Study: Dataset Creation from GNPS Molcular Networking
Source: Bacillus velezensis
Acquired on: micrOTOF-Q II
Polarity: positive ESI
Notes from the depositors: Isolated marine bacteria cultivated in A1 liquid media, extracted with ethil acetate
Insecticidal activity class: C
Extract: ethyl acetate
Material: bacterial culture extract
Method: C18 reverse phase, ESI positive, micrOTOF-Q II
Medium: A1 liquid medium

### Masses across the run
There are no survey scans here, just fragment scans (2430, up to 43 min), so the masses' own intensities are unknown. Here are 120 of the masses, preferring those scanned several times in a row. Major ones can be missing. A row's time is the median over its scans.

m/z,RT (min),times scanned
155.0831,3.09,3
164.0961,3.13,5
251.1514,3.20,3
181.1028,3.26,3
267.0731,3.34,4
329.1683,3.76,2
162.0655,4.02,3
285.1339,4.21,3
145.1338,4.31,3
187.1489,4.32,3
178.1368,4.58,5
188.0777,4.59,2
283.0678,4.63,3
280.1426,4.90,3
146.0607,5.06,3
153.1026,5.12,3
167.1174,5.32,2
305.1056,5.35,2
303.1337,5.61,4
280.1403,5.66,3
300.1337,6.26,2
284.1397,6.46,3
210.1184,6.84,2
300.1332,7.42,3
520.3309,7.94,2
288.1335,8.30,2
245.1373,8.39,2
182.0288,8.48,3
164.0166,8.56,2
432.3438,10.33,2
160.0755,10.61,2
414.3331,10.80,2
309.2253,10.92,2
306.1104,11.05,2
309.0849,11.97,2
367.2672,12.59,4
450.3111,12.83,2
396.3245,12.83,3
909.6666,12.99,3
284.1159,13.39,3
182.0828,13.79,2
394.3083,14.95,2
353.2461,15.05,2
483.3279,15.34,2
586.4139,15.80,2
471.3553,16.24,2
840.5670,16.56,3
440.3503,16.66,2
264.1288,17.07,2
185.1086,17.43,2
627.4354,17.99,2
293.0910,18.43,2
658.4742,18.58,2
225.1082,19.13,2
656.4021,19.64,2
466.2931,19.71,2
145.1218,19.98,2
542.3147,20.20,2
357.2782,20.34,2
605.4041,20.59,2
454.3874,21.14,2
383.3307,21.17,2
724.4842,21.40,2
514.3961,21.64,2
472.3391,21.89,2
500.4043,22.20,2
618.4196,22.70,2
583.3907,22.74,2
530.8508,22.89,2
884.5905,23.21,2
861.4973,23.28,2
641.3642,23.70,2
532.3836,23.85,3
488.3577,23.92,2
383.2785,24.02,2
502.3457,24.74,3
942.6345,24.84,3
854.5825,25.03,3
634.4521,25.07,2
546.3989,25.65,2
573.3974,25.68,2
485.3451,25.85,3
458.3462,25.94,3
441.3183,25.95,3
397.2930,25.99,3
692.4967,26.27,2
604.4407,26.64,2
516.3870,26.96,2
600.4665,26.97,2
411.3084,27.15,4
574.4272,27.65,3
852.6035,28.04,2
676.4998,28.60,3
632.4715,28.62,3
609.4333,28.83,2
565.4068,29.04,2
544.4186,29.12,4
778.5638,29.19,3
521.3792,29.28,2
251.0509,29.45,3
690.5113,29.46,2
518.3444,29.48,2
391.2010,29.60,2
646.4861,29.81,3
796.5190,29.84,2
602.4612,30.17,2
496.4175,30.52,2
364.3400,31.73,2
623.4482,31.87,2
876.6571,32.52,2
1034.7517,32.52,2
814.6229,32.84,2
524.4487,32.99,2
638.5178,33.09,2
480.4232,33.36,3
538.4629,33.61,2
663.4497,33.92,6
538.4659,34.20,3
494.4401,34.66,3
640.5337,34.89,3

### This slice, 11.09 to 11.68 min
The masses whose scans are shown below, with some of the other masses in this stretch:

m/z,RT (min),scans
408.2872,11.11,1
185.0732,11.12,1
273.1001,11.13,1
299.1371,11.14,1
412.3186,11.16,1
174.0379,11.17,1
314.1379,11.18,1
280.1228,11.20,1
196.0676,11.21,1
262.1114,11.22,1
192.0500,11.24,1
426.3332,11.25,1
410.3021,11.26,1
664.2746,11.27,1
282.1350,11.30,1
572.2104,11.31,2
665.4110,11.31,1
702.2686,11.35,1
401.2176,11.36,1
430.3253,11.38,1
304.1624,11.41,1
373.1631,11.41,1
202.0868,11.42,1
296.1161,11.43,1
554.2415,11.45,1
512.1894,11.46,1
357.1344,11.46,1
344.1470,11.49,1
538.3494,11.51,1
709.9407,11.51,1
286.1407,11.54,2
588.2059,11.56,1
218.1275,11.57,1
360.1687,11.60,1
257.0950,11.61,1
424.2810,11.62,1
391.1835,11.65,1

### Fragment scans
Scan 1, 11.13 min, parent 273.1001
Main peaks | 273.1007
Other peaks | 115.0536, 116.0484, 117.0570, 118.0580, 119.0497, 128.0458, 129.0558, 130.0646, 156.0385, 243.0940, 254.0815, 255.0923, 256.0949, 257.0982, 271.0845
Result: Formula candidates: C10H17N4O3S+, score 0.10.

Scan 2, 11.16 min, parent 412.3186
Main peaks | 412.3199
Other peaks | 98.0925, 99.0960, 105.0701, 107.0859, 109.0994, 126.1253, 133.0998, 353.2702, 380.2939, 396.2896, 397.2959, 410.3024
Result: Ion formula C27H42NO2+; adduct and structure open.

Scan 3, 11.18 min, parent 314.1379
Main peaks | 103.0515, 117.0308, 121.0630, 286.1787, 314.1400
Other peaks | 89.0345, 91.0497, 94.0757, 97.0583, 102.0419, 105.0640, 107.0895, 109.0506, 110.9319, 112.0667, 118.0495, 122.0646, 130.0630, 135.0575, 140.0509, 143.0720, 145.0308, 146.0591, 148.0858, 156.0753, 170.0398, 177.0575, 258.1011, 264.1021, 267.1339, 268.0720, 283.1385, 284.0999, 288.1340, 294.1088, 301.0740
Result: Ion formula C18H20NO4+; adduct and structure open. Much of the strong signal is not assigned to this ion.

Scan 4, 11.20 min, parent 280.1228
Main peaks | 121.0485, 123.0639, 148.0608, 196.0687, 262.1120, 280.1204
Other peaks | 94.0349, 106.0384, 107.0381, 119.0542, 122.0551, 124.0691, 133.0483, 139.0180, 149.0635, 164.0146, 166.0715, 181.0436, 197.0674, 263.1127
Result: Ion C12H18N5OS+, likely [M+H]+ of C12H17N5OS; structure open.
Peak formulas, by exact mass: 106.0384: C5H4N3+ | 121.0485: C5H5N4+ | 148.0608: C6H6N5+ | 164.0146: C8H6NOS+ | 262.1120: C12H16N5S+ (H2O lost) | 280.1204: C12H18N5OS+ (precursor)
Candidates for C12H17N5OS [M+H]+, with the chance of each: CSc1nc(NCC=C(C)CO)c2c(ncn2C)n1 0.13 | other 0.87

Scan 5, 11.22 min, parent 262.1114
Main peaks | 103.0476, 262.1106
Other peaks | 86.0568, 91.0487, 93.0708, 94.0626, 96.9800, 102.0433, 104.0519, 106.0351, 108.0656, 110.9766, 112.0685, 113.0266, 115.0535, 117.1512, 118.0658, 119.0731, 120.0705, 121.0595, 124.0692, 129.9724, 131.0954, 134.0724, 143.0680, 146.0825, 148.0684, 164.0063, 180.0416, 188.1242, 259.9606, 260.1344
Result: Tentative composition C12H16N5S+. This ion alone may not settle the call.

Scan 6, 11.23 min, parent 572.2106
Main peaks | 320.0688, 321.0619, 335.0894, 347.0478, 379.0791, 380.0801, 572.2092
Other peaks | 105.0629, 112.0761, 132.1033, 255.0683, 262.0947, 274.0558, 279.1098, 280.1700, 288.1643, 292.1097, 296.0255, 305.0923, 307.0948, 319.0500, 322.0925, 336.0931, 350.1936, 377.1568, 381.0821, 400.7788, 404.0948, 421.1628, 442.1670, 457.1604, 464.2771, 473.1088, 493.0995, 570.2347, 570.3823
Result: Tentative composition C29H34NO11+.
Peak formulas, by exact mass: 112.0761: C6H10NO+ | 255.0683: C8H15O9+ | 274.0558: C10H12NO8+ | 280.1700: C19H22NO+ | 292.1097: C22H14N+ | 296.0255: C8H10NO11+ | 305.0923: C23H13O+ | 307.0948: C19H15O4+ | 322.0925: C15H16NO7+ | 335.0894: C20H15O5+ | 350.1936: C19H28NO5+ | 377.1568: C20H25O7+ | 379.0791: C21H15O7+ | 404.0948: C19H18NO9+ | 421.1628: C25H25O6+ | 457.1604: C28H25O6+ | 473.1088: C23H21O11+ (C6H13N lost) | 572.2092: C29H34NO11+ (precursor)
Candidates for C29H33NO11 [M+H]+, with the chance of each: 15-Demethoxy-epsilon-rhodomycin, CCC1(O)CC(OC2CC(N(C)C)C(O)C(C)O2)c2c(O)c3c(c(O)c2C1C(=O)O)C(=O)c1cccc(O)c1C3=O 0.21 | COc1cccc2c1C(=O)c1c(O)c3c(c(O)c1C2=O)CC(O)(C(=O)CO)CC3OC1CC(N(C)C)C(O)C(C)O1 0.07 | CCC1(O)CC(OC2CC(N(C)C)C(O)C(C)O2)c2cc3c(c(O)c2C1C(=O)O)C(=O)c1c(O)ccc(O)c1C3=O 0.05 | other 0.67

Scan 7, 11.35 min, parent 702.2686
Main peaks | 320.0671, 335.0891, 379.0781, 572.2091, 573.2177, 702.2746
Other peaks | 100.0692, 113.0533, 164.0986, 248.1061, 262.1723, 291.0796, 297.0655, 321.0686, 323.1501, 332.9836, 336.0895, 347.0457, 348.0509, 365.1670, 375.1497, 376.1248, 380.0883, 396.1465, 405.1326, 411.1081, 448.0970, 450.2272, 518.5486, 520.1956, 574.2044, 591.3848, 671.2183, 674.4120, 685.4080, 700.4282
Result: Neutral losses: C5H7NO3 to 573.2177.

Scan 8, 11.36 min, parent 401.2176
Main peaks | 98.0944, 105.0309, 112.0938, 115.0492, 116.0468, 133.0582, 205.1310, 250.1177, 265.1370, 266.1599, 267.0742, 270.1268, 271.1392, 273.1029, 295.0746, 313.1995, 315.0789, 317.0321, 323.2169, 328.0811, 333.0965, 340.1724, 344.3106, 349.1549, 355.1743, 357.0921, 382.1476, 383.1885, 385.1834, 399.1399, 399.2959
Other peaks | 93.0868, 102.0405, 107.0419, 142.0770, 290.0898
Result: Neutral losses: C2H6O to 355.1743. By mass alone: 98.0944 C6H12N+.

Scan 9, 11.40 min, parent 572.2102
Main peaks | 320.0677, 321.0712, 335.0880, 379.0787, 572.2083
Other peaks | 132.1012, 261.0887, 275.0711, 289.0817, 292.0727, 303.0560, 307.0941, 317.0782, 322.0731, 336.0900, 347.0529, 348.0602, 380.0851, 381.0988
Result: Formula candidates: C33H34NO6S+, score 0.10. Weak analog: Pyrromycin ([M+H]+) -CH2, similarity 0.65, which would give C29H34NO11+.

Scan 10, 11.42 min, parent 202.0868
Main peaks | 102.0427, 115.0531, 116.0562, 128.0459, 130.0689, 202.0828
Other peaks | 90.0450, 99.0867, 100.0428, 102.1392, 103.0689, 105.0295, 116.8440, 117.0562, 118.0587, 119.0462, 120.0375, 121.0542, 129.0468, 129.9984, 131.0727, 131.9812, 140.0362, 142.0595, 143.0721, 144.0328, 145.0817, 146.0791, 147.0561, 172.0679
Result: Tentative composition C12H12NO2+.

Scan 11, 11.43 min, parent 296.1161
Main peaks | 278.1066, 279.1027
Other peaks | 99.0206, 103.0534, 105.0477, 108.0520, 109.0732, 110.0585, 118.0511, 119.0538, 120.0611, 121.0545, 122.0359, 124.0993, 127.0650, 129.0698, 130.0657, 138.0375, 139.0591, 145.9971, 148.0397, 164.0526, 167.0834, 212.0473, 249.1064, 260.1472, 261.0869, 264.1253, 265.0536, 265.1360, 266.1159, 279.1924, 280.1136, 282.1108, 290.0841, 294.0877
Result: Tentative composition C14H19ClN3O2+.
Peak formulas, by exact mass: 103.0534: C8H7+ | 105.0477: C5H10Cl+ | 110.0585: C6H8NO+ | 129.0698: C10H9+ | 130.0657: C9H8N+ | 148.0397: C8H6NO2+ | 212.0473: C10H11ClNO2+ (C4H8N2 lost) | 278.1066: C14H17ClN3O+ (H2O lost)
Candidates for C14H18ClN3O2 [M+H]+, with the chance of each: Cn1c(CCCC(=O)O)nc2cc(NCCCl)ccc21 0.38 | other 0.62

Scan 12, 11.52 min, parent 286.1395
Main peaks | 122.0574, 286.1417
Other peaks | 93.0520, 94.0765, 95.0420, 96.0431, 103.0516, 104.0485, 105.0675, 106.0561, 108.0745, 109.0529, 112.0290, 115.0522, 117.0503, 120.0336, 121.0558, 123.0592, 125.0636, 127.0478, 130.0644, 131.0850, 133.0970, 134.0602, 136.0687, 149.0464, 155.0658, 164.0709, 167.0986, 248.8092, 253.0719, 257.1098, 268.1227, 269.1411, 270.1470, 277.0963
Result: Formula candidates: C12H20N3O5+, score 0.16.

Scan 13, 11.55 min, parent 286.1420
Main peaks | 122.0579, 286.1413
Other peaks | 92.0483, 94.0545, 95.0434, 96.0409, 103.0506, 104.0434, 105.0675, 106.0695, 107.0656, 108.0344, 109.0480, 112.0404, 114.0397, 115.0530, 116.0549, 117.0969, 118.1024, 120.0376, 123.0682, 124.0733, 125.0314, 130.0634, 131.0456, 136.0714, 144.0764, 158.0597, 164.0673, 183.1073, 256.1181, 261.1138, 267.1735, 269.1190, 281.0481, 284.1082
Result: By mass alone: 112.0404 C5H6NO2+. Formula candidates: C12H20N3O5+, score 0.17.

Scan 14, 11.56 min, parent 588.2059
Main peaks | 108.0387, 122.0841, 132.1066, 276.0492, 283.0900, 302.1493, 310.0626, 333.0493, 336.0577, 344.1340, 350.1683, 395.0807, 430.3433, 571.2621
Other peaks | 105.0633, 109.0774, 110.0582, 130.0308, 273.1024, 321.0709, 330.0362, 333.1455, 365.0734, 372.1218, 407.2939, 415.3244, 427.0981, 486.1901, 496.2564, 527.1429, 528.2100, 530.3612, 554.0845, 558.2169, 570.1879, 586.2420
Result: Neutral losses: H2O to 570.1879.

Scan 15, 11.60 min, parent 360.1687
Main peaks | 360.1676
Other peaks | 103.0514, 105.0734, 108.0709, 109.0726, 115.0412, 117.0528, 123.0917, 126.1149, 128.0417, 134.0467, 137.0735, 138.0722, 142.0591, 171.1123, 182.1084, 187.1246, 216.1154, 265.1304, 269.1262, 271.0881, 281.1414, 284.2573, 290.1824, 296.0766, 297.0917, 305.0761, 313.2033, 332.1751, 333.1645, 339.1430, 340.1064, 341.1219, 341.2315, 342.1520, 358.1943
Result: By mass alone: 123.0917 C7H11N2+, 117.0528 C5H9O3+.

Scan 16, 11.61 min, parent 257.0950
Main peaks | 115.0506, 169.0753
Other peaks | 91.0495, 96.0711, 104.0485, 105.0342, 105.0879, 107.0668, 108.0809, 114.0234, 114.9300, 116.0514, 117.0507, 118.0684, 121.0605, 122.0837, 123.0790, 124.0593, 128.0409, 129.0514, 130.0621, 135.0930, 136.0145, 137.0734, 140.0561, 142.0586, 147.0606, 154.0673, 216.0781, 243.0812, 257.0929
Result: By mass alone: 142.0586 C5H8N3O2+. Formula candidates: C11H17N2O3S+, score 0.19.

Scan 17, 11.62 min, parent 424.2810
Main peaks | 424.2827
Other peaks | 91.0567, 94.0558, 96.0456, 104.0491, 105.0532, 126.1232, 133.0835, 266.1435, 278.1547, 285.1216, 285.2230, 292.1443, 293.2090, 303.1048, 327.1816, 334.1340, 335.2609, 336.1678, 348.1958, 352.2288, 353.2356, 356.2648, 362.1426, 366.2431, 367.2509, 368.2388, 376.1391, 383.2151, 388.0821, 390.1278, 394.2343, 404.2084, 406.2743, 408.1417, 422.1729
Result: By mass alone: 105.0532 C4H9O3+, 96.0456 C5H6NO+. Formula candidates: C27H38NO3+, score 0.30.

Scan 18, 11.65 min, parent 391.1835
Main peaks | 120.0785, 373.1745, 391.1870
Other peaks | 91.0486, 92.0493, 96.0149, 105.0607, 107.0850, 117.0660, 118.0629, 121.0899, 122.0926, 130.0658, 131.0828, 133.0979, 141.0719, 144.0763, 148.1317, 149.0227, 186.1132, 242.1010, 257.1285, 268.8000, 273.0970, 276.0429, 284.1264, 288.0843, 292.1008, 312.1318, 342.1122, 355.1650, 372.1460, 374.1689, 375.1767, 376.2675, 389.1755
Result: Formula candidates: C18H28N2NaO6+, score 0.32.

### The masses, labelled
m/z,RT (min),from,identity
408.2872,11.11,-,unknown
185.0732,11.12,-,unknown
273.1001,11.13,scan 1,unknown
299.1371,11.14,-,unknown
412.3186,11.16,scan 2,probably C27H42NO2+
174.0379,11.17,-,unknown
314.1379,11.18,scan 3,probably C18H20NO4+ (the spectrum may be mixed)
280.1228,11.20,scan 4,probably C12H17N5OS [M+H]+
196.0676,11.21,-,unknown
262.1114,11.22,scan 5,tentatively C12H16N5S+
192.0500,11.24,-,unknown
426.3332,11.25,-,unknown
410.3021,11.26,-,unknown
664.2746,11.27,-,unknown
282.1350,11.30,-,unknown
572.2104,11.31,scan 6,tentatively C29H34NO11+
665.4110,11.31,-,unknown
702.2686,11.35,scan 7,unknown
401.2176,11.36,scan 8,unknown
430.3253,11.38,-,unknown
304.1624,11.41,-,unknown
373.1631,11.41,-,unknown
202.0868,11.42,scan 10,tentatively C12H12NO2+
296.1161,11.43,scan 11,tentatively C14H19ClN3O2+
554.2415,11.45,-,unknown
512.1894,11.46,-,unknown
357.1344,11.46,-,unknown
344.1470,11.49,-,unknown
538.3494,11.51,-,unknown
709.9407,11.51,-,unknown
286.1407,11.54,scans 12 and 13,unknown
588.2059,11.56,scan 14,unknown
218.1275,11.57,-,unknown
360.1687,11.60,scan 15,unknown
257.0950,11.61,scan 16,unknown
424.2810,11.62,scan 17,unknown
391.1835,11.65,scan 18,unknown